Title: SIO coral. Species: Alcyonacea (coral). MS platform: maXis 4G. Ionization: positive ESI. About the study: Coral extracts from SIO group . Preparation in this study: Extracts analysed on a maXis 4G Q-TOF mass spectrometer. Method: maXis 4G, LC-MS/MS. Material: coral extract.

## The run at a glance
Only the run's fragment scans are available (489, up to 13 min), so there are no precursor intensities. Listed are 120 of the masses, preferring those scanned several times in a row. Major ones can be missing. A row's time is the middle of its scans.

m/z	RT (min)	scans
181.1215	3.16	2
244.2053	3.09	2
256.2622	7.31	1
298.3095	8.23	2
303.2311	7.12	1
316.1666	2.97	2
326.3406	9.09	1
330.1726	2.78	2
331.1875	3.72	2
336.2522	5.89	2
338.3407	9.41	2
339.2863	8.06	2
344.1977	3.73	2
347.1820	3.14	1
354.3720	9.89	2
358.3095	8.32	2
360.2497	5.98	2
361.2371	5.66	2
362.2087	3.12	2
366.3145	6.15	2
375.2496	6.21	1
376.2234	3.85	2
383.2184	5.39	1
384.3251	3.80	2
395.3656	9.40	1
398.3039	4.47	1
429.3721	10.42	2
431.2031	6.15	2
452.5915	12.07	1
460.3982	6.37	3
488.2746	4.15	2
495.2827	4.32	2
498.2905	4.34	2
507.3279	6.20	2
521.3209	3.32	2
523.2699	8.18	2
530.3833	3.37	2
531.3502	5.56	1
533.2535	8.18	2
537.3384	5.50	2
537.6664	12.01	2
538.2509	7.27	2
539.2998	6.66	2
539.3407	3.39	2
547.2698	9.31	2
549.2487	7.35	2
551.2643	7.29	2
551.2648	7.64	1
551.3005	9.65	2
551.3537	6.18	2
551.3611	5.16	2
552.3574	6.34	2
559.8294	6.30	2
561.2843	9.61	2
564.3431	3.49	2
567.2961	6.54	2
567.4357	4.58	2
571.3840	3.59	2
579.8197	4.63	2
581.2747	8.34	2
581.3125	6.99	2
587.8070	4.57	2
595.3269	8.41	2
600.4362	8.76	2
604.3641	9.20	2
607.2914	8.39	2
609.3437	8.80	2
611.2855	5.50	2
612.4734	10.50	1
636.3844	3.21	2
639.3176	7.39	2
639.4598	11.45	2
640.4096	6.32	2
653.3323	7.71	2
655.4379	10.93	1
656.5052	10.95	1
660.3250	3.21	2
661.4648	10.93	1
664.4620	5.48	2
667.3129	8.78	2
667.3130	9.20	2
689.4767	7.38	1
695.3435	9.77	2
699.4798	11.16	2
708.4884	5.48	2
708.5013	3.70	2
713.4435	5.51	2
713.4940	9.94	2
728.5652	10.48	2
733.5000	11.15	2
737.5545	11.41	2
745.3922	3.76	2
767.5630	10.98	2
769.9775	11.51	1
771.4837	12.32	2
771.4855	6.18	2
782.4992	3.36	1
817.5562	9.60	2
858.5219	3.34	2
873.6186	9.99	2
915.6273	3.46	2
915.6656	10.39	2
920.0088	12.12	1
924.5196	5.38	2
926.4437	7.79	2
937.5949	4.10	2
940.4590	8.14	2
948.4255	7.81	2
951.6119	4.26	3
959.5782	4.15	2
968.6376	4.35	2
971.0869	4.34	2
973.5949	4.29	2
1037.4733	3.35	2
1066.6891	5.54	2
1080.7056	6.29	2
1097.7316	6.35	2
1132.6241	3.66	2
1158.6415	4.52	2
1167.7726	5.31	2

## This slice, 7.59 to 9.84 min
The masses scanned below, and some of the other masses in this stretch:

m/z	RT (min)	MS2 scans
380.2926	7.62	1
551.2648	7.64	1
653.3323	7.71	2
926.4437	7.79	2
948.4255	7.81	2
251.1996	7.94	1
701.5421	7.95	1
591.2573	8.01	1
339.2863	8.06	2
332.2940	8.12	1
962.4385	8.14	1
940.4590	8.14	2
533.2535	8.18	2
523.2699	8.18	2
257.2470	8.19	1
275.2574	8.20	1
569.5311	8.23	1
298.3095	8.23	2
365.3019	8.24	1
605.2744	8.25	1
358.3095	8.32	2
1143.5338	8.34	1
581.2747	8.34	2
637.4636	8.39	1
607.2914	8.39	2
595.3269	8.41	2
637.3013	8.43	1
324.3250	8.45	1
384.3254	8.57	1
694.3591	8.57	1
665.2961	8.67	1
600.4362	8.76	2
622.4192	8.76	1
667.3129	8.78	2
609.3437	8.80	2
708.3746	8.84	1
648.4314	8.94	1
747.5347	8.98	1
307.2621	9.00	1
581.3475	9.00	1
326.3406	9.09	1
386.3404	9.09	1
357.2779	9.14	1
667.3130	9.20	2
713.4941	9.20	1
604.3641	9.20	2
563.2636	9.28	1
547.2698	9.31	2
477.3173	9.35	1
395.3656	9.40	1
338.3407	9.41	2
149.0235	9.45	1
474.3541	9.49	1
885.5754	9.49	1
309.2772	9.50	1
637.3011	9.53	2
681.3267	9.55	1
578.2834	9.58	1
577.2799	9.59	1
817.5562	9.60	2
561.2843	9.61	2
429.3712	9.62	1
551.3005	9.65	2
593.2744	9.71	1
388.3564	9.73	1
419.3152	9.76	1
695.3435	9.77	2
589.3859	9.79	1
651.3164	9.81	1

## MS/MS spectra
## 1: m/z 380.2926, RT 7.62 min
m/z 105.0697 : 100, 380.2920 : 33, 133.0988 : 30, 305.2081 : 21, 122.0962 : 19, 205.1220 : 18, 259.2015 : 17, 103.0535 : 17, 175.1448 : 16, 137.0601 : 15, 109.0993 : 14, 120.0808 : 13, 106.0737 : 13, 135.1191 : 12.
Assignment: Low-mass fragments fit 137.0601 C8H9O2+, 122.0962 C8H12N+, 120.0808 C8H10N+, 105.0697 C8H9+, 103.0535 C8H7+.

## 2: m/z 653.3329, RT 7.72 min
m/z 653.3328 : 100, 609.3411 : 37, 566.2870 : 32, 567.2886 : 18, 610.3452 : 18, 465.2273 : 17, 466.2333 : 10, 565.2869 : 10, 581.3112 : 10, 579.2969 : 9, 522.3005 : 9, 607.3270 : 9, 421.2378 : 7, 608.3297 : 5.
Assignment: Mass differences fit CO2 to 609.3411, CH2O2 to 607.3270.

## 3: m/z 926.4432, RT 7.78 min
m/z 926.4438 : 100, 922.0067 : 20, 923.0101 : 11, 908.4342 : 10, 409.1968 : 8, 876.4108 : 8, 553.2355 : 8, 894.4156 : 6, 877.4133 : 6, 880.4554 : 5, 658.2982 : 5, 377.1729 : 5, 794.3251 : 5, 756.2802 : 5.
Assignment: Best ion formula, uncertain: C44H72N5O10S3+.
Assigned peaks:
- 794.3251 = C37H56N5O8S3+
- 877.4133 = C43H67N5O8S3+•
- 880.4554 = C43H70N5O10S2+ loss of CH2S
- 894.4156 = C43H68N5O9S3+ loss of CH4O
- 908.4342 = C44H70N5O9S3+ loss of H2O
- 926.4438 = C44H72N5O10S3+ precursor

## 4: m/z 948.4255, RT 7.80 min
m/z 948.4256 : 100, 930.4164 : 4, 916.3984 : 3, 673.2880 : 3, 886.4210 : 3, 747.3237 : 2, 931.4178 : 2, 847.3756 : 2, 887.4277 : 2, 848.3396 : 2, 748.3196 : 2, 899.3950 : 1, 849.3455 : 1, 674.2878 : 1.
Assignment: Likely Hoiamide A, CCCC(C)C(O)C(C)C1OC(=O)C(C(C)O)NC(=O)C(C(C)C)OC(=O)C(C)C(O)C(C(C)CC)NC(=O)C2(C)CSC(=N2)C2(C)CSC(=N2)c2csc(n2)CC(OC)C1C or a close isomer (C44H71N5O10S3, [M+Na]+). This ion alone may not settle the call.
Assigned peaks:
- 886.4210 = C43H69N5NaO7S3+ loss of CH2O3
- 916.3984 = C43H67N5NaO9S3+ loss of CH4O
- 930.4164 = C44H69N5NaO9S3+ loss of H2O
- 931.4178 = C44H70N5NaO9S3+•
- 948.4256 = C44H71N5NaO10S3+ precursor

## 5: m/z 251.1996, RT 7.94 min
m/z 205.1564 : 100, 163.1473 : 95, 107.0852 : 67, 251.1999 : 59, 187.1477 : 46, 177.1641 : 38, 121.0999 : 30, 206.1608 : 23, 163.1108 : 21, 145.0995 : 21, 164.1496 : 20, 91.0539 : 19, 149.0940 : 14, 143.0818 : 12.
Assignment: Best ion formula, uncertain: C16H27O2+.
Assigned peaks:
- 91.0539 = C7H7+
- 107.0852 = C8H11+
- 121.0999 = C9H13+
- 163.1108 = C11H15O+ loss of C5H12O
- 163.1473 = C12H19+ loss of C4H8O2
- 177.1641 = C13H21+ loss of C3H6O2
- 187.1477 = C14H19+
- 251.1999 = C16H27O2+ precursor

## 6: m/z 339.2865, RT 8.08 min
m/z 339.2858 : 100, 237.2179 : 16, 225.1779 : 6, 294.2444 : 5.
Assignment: Best ion formula, uncertain: C19H40NaO3+.
Assigned peaks:
- 237.2179 = C14H30NaO+
- 339.2858 = C19H40NaO3+ precursor

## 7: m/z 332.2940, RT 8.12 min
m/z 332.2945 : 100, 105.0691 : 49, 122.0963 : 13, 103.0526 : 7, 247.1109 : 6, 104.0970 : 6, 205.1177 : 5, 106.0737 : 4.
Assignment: Likely phenylethylamide 331, CCCCCCCCCCCCCC(=O)NCCc1ccccc1 or a close isomer (C22H37NO, [M+H]+). This scan alone may not settle the call.
Assigned peaks:
- 105.0691 = C8H9+
- 122.0963 = C8H12N+
- 332.2945 = C22H38NO+ precursor
Chance of each structure for C22H37NO [M+H]+:
- phenylethylamide 331, CCCCCCCCCCCCCC(=O)NCCc1ccccc1 47%
- not listed 53%

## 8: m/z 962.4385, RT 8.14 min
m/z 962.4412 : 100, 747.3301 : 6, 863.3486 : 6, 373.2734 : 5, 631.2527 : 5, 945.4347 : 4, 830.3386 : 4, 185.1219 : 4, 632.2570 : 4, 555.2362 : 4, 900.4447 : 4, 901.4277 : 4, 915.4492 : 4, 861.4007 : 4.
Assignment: Likely Hoiamide B, CCCC(C)C(O)C(C)C1OC(=O)C(C(C)O)NC(=O)C(C(C)CC)OC(=O)C(C)C(O)C(C(C)CC)NC(=O)C2(C)CSC(=N2)C2(C)CSC(=N2)c2csc(n2)CC(OC)C1C or a close isomer (C45H73N5O10S3, [M+Na]+).
Assigned peaks:
- 373.2734 = C24H37O3+
- 900.4447 = C45H71N3NaO10S2+ loss of H2N2S
- 945.4347 = C45H72N5NaO9S3+•
- 962.4412 = C45H73N5NaO10S3+ precursor
Chance of each structure for C45H73N5O10S3 [M+Na]+:
- Hoiamide B, CCCC(C)C(O)C(C)C1OC(=O)C(C(C)O)NC(=O)C(C(C)CC)OC(=O)C(C)C(O)C(C(C)CC)NC(=O)C2(C)CSC(=N2)C2(C)CSC(=N2)c2csc(n2)CC(OC)C1C 36%
- CCCC(C)C(O)C(C)C1OC(=O)CC(C(C)O)NC(=O)C(C(C)C)OC(=O)C(C)C(O)C(C(C)CC)NC(=O)C2(C)CSC(=N2)C2(C)CSC(=N2)c2csc(n2)CC(OC)C1C 9%
- not listed 55%

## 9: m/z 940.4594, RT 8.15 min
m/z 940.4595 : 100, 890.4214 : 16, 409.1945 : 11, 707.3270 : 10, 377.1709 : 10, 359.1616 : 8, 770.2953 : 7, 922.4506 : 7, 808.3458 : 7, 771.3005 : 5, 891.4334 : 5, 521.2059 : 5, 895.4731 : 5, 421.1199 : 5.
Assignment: Comes out with scan 8, and together they fit one molecule, C45H73N5O10S3, as [M+Na]+ there and [M+H]+ here. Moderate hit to Hoiamide B, CCCC(C)C(O)C(C)C1OC(=O)C(C(C)O)NC(=O)C(C(C)CC)OC(=O)C(C)C(O)C(C(C)CC)NC(=O)C2(C)CSC(=N2)C2(C)CSC(=N2)c2csc(n2)CC(OC)C1C; C45H73N5O10S3 as [M+H]+. The formula is firmer than the structure.
Assigned peaks:
- 890.4214 = C44H68N5O8S3+
- 895.4731 = C44H73N5O10S2+•
- 922.4506 = C45H72N5O9S3+ loss of H2O
- 940.4595 = C45H74N5O10S3+ precursor

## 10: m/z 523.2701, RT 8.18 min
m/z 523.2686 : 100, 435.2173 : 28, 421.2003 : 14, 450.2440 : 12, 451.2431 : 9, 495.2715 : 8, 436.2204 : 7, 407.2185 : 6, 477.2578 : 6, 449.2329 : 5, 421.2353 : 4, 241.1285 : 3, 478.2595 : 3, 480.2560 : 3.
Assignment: Ion C32H35N4O3+, likely [M+H]+ of C32H34N4O3; structure open. Class: Tetrapyrroles and derivatives.
Assigned peaks:
- 241.1285 = C10H17N4O3+
- 407.2185 = C24H29N3O3+•
- 421.2003 = C27H25N4O+
- 435.2173 = C28H27N4O+ loss of C4H8O2
- 449.2329 = C29H29N4O+ loss of C3H6O2
- 495.2715 = C31H35N4O2+ loss of CO
- 523.2686 = C32H35N4O3+ precursor

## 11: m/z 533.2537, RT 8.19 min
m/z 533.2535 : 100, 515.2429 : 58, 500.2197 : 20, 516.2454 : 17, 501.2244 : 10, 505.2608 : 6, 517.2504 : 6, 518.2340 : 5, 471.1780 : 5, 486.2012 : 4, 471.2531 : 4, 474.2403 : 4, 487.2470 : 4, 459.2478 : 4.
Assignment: Best ion formula, uncertain: C33H33N4O3+.
Assigned peaks:
- 471.1780 = C30H23N4O2+
- 471.2531 = C32H31N4+ loss of CH2O3
- 487.2470 = C32H31N4O+ loss of CH2O2
- 500.2197 = C32H28N4O2+•
- 501.2244 = C32H29N4O2+ loss of CH4O
- 505.2608 = C32H33N4O2+ loss of CO
- 515.2429 = C33H31N4O2+ loss of H2O
- 533.2535 = C33H33N4O3+ precursor

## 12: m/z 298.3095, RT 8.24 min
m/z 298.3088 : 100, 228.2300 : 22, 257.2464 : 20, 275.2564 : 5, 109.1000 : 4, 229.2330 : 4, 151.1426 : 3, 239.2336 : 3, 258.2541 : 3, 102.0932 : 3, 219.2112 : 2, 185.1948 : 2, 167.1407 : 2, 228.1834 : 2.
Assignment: The ion is C19H40NO+. This scan alone may not settle the call.

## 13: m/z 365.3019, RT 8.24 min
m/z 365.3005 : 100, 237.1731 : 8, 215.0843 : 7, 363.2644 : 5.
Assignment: Best ion formula, uncertain: C21H42NaO3+. This ion alone may not settle the call.

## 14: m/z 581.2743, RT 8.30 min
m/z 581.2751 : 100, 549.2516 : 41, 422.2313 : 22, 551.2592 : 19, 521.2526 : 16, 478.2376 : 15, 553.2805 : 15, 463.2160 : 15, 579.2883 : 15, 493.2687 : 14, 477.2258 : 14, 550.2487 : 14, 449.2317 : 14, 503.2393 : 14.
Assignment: Best ion formula, uncertain: C34H37N4O5+. Class: Tetrapyrroles and derivatives.
Assigned peaks:
- 422.2313 = C26H32NO4+
- 449.2317 = C29H29N4O+
- 477.2258 = C30H29N4O2+
- 478.2376 = C32H32NO3+
- 503.2393 = C29H33N3O5+•
- 521.2526 = C32H33N4O3+ loss of C2H4O2
- 553.2805 = C33H37N4O4+ loss of CO
- 581.2751 = C34H37N4O5+ precursor

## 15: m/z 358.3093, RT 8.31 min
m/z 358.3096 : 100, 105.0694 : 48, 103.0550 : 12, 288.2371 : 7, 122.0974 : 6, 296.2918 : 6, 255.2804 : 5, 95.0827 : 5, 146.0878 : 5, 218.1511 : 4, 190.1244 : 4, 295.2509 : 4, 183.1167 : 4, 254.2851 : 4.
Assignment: The ion is C24H40NO+.
Assigned peaks:
- 105.0694 = C8H9+
- 183.1167 = C14H15+
- 358.3096 = C24H40NO+ precursor

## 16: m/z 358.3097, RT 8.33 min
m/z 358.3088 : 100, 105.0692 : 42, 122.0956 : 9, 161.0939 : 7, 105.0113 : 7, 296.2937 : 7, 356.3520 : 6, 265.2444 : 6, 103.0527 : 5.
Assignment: Ion C24H40NO+, likely [M+H]+ of C24H39NO; structure open. This scan alone may not settle the call.
Assigned peaks:
- 105.0692 = C8H9+
- 122.0956 = C8H12N+
- 358.3088 = C24H40NO+ precursor

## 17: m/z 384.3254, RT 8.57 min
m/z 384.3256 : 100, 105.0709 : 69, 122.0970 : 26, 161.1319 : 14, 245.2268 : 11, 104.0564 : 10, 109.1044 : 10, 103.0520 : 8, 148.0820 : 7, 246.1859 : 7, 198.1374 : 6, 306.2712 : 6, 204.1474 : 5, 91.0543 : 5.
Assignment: The ion is C26H42NO+.

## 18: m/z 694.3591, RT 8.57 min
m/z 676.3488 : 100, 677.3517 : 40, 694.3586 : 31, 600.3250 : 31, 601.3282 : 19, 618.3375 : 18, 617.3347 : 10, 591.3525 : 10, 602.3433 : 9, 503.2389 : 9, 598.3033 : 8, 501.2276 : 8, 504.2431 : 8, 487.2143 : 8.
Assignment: Ion C40H48N5O6+, likely [M+H]+ of C40H47N5O6; structure open.
Assigned peaks:
- 503.2389 = C31H35O6+
- 676.3488 = C40H46N5O5+ loss of H2O
- 694.3586 = C40H48N5O6+ precursor

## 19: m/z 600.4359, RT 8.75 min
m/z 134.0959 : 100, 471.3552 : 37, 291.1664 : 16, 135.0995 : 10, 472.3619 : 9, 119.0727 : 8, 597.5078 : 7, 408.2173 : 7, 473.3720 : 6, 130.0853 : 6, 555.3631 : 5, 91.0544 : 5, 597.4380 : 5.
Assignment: Formula candidates: C35H58N3O5+ 0.15. Low-mass fragments fit 134.0959 C9H12N+.

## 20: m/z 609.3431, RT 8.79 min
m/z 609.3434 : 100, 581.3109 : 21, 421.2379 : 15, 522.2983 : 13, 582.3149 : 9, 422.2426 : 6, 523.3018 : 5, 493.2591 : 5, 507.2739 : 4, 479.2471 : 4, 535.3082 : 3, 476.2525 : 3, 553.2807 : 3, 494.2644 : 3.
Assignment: Best ion formula, uncertain: C37H45N4O4+.
Assigned peaks:
- 476.2525 = C28H34N3O4+
- 479.2471 = C35H31N2+
- 493.2591 = C31H33N4O2+
- 507.2739 = C32H35N4O2+
- 522.2983 = C35H40NO3+ loss of C2H5N3O
- 535.3082 = C36H41NO3+•
- 553.2807 = C33H37N4O4+ loss of C4H8
- 581.3109 = C35H41N4O4+ loss of C2H4
- 609.3434 = C37H45N4O4+ precursor
Chance of each structure for C37H44N4O4 [M+H]+:
- CCOC(=O)CCC1=C(C)c2cc3[nH]c(cc4[nH]c(cc5nc(cc1n2)C(CCC(=O)OCC)=C5C)c(C)c4CC)c(C)c3C (in silico) 7%
- CCOC(=O)CCC1=C(C)C2=NC1=CC1=NC(=CC3=NC(=CC4=NC(=C2)C(CC)=C4C)C=C3C)C(C)(C)C1CCC(=O)OCC (in silico) 4%
- CCOC(=O)CCC1=C(CCC(=O)OCC)c2cc3[nH]c(cc4cc(C)c(cc5nc(cc1n2)C(CC)=C5C)[nH]4)c(C)c3CC 4%
- not listed 85%

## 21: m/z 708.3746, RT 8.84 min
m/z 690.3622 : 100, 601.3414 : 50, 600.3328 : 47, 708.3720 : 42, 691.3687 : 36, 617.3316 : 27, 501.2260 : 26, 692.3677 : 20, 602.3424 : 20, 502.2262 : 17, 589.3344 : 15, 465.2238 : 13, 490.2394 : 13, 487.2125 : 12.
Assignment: Best ion formula, uncertain: C41H50N5O6+.
Assigned peaks:
- 589.3344 = C34H45N4O5+
- 601.3414 = C40H45N2O3+
- 617.3316 = C35H45N4O6+ loss of C6H5N
- 690.3622 = C41H48N5O5+ loss of H2O
- 691.3687 = C41H49N5O5+•
- 708.3720 = C41H50N5O6+ precursor

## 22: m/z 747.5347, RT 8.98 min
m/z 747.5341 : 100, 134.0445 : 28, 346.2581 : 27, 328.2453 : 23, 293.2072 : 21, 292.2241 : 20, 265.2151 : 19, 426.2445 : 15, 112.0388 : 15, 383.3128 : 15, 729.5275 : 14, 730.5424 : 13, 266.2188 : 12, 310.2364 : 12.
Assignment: Low-mass fragments fit 112.0388 C5H6NO2+.

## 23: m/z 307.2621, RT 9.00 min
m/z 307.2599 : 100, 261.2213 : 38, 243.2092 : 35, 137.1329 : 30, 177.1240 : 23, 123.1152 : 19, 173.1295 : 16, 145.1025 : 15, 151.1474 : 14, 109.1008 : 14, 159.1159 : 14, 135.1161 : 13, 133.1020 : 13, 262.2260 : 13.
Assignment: Formula candidates: C20H35O2+ 0.63. The first would be C20H34O2 as [M+H]+. Under C20H35O2+: fragment formulas: 261.2213 C18H29O+, 243.2092 C18H27+, 159.1159 C12H15+, 151.1474 C11H19+, 137.1329 C10H17+, 135.1161 C10H15+, 109.1008 C8H13+.

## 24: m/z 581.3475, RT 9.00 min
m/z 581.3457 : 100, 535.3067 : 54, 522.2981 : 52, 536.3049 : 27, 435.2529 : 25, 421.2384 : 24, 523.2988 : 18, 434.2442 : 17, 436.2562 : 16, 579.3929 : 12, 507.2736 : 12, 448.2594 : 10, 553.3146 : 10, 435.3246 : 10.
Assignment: Mass differences fit C2H4 to 553.3146, C2H6O to 535.3067.

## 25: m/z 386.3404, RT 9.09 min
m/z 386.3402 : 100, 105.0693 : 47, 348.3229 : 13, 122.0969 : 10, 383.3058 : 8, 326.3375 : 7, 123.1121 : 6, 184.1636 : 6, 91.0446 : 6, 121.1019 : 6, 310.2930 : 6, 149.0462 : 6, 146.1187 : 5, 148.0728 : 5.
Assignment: Tentatively the lipid FA 18:1 amide of phenethylamine (C26H43NO, [M+H]+).

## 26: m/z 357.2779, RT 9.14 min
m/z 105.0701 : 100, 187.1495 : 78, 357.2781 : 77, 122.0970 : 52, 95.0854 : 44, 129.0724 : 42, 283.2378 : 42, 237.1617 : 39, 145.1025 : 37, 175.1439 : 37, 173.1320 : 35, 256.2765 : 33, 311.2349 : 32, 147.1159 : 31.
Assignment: The ion is C24H37O2+. Much of the strong signal is not assigned to this ion.

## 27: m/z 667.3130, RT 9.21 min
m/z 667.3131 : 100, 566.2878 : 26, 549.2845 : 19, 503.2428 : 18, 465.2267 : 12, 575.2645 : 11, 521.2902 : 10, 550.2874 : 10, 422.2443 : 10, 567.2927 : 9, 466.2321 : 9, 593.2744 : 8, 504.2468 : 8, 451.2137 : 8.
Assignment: Ion C38H43N4O7+, likely [M+H]+ of C38H42N4O7; structure open.
Assigned peaks:
- 466.2321 = C26H32N3O5+
- 566.2878 = C36H40NO5+
- 575.2645 = C35H35N4O4+ loss of C3H8O3
- 593.2744 = C35H37N4O5+ loss of C3H6O2
- 667.3131 = C38H43N4O7+ precursor
Chance of each structure for C38H42N4O7 [M+H]+:
- C=Cc1c(C)c2cc3nc(c4c5nc(cc6[nH]c(cc1[nH]2)c(C)c6CC)C(C)=C5C(=O)OC4(O)C(=O)OCC)C(CCC(=O)OCC)C3C 44%
- COC(=O)CCC1=C(C)C2=NC1=CC1=NC(=Cc3[nH]c(c(=C(C)O)c3C)=CC3=NC(=C2)C(CCC(=O)OC)=C3C)C(C)=C1CCC(=O)OC 6%
- CCOC(=O)CC(O)=c1c(C)c2[nH]c1=CC1=NC(=CC3=NC(=CC4=NC(=C2)C(C)=C4CCC(=O)OC)C(CCC(=O)OC)=C3C)C(C)=C1C 4%
- not listed 46%

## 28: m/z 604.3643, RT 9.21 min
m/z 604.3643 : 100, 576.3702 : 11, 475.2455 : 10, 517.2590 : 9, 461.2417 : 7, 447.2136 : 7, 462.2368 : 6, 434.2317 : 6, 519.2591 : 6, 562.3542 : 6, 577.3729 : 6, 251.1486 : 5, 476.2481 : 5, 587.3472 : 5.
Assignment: Mass differences fit CO to 576.3702, C2H2O to 562.3542.

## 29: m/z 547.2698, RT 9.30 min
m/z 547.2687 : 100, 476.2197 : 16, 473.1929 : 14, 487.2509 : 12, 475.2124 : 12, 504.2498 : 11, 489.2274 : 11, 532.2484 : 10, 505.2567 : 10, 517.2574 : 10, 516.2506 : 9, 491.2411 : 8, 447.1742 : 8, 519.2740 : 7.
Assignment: Mass differences fit CO to 519.2740, CH2O to 517.2574, C2H2O to 505.2567.

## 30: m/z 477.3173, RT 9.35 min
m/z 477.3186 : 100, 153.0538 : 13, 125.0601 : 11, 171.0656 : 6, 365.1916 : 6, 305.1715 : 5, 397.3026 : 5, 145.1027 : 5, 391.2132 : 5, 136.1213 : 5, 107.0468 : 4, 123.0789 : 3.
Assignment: Ion C26H46NaO6+, likely [M+Na]+ of C26H46O6; structure open. This scan alone may not settle the call.
Assigned peaks:
- 107.0468 = C5H8NaO+
- 125.0601 = C7H9O2+
- 153.0538 = C8H9O3+
- 171.0656 = C8H11O4+
- 305.1715 = C16H26NaO4+
- 365.1916 = C18H30NaO6+
- 477.3186 = C26H46NaO6+ precursor

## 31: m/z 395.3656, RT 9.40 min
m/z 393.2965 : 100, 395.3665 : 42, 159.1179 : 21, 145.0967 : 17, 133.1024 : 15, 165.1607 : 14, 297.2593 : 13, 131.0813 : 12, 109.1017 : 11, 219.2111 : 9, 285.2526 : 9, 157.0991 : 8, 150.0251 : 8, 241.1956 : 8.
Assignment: Best ion formula, uncertain: C29H47+. This scan alone may not settle the call.

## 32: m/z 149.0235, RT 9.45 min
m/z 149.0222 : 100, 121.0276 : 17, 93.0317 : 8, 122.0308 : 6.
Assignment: The ion is C8H5O3+.
Assigned peaks:
- 121.0276 = C7H5O2+ loss of CO
- 149.0222 = C8H5O3+ precursor

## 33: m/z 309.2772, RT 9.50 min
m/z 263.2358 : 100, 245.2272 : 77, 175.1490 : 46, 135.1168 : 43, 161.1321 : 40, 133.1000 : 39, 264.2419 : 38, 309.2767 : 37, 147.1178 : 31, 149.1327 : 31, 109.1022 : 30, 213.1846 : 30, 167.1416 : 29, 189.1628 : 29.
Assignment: Likely the lipid FA 18:2 ethyl ester (C20H36O2, [M+H]+).

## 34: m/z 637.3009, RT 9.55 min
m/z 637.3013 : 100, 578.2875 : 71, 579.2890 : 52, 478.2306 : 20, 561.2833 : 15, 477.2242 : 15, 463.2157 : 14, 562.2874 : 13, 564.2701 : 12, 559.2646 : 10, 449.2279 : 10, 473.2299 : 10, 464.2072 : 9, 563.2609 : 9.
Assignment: Best ion formula, uncertain: C37H41N4O6+.

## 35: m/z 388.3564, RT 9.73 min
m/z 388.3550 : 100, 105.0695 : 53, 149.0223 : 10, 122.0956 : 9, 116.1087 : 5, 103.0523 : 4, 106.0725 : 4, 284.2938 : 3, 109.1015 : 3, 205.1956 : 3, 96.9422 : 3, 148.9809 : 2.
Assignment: Best ion formula, uncertain: C26H46NO+. This scan alone may not settle the call.
Assigned peaks:
- 105.0695 = C8H9+
- 109.1015 = C8H13+
- 122.0956 = C8H12N+
- 284.2938 = C18H38NO+
- 388.3550 = C26H46NO+ precursor
Chance of each structure for C26H45NO [M+H]+:
- N-(1-phenylethyl)octadecanamide, CCCCCCCCCCCCCCCCCC(=O)NC(C)c1ccccc1 17%
- not listed 83%

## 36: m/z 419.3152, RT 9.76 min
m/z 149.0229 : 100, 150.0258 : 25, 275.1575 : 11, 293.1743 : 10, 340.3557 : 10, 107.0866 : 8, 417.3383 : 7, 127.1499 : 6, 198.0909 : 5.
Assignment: Ion C26H43O4+, likely [M+H]+ of C26H42O4; structure open.
Assigned peaks:
- 149.0229 = C8H5O3+
- 293.1743 = C17H25O4+
Chance of each structure for C26H42O4 [M+H]+:
- Diisononyl phthalate, CC(C)CCCCCCOC(=O)c1ccccc1C(=O)OCCCCCCC(C)C 34%
- dinonan-4-yl benzene-1,2-dicarboxylate, CCCCCC(CCC)OC(=O)c1ccccc1C(=O)OC(CCC)CCCCC 4%
- dinonan-3-yl benzene-1,2-dicarboxylate, CCCCCCC(CC)OC(=O)c1ccccc1C(=O)OC(CC)CCCCCC 4%
- Dinonyl phthalate, CCCCCCCCCOC(=O)c1ccccc1C(=O)OCCCCCCCCC 3%
- Octyl decyl phthalate, CCCCCCCCCCOC(=O)c1ccccc1C(=O)OCCCCCCCC 3%
- not listed 52%

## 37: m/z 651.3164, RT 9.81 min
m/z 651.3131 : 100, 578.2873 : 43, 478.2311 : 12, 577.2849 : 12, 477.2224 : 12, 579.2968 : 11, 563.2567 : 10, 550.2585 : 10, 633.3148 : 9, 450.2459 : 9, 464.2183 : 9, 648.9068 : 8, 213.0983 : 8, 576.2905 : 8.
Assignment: Best ion formula, uncertain: C38H43N4O6+.
Assigned peaks:
- 213.0983 = C8H13N4O3+
- 450.2459 = C22H34N4O6+•
- 477.2224 = C27H31N3O5+•
- 478.2311 = C27H32N3O5+
- 550.2585 = C35H36NO5+
- 563.2567 = C38H33N3O2+•
- 576.2905 = C32H40N4O6+•
- 578.2873 = C37H40NO5+ loss of CH3N3O
- 579.2968 = C35H39N4O4+ loss of C3H4O2
- 651.3131 = C38H43N4O6+ precursor
Chance of each structure for C38H42N4O6 [M+H]+:
- COC(=O)CCC1=C(C)c2cc3[nH]c(cc4[nH]c(cc5nc(cc1n2)C(CCC(=O)OC)=C5C)c(C(C)C=O)c4C)c(C(C)C=O)c3C 16%
- COC(=O)CCc1c(C)c2cc3nc(cc4nc(cc5[nH]c(cc1[nH]2)c(CCC(=O)OC)c5C)C(CC(C)=O)=C4C)C(CC(C)=O)=C3C 8%
- COC(=O)CCc1c(C)c2cc3nc(cc4nc(cc5[nH]c(cc1[nH]2)c(CCC(=O)OC)c5C)C(CC1CO1)=C4C)C(CC1CO1)=C3C 6%
- COC(=O)CCC1=C(C)c2cc3[nH]c(cc4nc(cc5[nH]c(cc1n2)c(CCC(=O)OC)c5C)C(C(C)C=O)=C4C)c(C(C)C=O)c3C 5%
- COC(=O)CCC1=C(C)c2cc3nc(cc4[nH]c(cc5[nH]c(cc1n2)c(CCC(=O)OC)c5C)c(C(C)C=O)c4C)C(CCC=O)=C3C 4%
- not listed 61%

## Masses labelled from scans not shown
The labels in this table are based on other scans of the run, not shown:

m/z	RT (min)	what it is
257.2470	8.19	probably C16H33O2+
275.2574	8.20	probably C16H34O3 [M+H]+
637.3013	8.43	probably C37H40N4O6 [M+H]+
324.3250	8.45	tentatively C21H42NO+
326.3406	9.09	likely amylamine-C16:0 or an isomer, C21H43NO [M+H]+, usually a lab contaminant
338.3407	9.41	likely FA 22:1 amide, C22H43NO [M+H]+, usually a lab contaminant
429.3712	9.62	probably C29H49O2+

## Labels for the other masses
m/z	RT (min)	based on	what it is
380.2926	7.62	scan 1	unlabelled
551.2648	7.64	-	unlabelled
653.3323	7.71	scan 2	unlabelled
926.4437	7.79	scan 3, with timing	probably [M+H]+ of the molecule that gives 948.4255 (likely Hoiamide A or an isomer)
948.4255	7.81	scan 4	likely Hoiamide A or an isomer, C44H71N5O10S3 [M+Na]+
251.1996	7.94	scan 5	tentatively C16H27O2+
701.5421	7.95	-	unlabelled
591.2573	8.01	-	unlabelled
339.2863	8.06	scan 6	tentatively C19H40NaO3+
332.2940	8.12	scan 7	likely phenylethylamide 331 or an isomer, C22H37NO [M+H]+
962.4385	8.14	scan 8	likely Hoiamide B or an isomer, C45H73N5O10S3 [M+Na]+
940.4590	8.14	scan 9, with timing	probably [M+H]+ of the molecule that gives 962.4385 (likely Hoiamide B or an isomer)
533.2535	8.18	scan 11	tentatively C33H33N4O3+
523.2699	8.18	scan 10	probably C32H34N4O3 [M+H]+
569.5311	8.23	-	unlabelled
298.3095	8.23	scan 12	probably C19H40NO+
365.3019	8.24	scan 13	tentatively C21H42NaO3+
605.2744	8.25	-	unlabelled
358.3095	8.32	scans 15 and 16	probably C24H39NO [M+H]+
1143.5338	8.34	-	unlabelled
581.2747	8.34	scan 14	tentatively C34H37N4O5+
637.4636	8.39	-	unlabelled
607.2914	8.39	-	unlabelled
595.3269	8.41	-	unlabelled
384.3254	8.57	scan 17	probably C26H42NO+
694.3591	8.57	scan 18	probably C40H47N5O6 [M+H]+
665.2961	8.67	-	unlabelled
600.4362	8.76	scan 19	unlabelled
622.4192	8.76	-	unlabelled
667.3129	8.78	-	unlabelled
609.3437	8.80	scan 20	tentatively C37H45N4O4+
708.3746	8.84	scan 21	tentatively C41H50N5O6+
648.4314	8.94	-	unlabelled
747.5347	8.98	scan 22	unlabelled
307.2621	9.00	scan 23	unlabelled
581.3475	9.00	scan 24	unlabelled
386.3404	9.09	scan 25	tentatively FA 18:1 amide of phenethylamine, C26H43NO [M+H]+
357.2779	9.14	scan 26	probably C24H37O2+ (the spectrum may be mixed)
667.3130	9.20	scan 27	probably C38H42N4O7 [M+H]+
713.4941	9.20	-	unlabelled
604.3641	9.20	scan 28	unlabelled
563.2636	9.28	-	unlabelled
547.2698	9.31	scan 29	unlabelled
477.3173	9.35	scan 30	probably C26H46O6 [M+Na]+
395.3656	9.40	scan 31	tentatively C29H47+
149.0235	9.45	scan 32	C8H5O3+
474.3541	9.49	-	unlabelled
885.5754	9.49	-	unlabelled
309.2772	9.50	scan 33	likely FA 18:2 ethyl ester, C20H36O2 [M+H]+
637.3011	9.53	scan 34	tentatively C37H41N4O6+
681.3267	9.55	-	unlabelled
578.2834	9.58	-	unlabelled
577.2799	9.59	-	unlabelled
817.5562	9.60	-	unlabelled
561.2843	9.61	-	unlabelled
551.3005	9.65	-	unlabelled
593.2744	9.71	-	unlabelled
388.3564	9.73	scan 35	tentatively C26H46NO+
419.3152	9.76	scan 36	probably C26H42O4 [M+H]+
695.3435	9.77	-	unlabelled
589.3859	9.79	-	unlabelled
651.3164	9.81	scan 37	tentatively C38H43N4O6+

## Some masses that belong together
- At 7.81 min, 2 masses probably come from one molecule, likely Hoiamide A or an isomer (C44H71N5O10S3): 948.4255 [M+Na]+ and 926.4437 [M+H]+.
- At 8.14 min, 2 masses probably come from one molecule, likely Hoiamide B or an isomer (C45H73N5O10S3): 962.4385 [M+Na]+ and 940.4590 [M+H]+.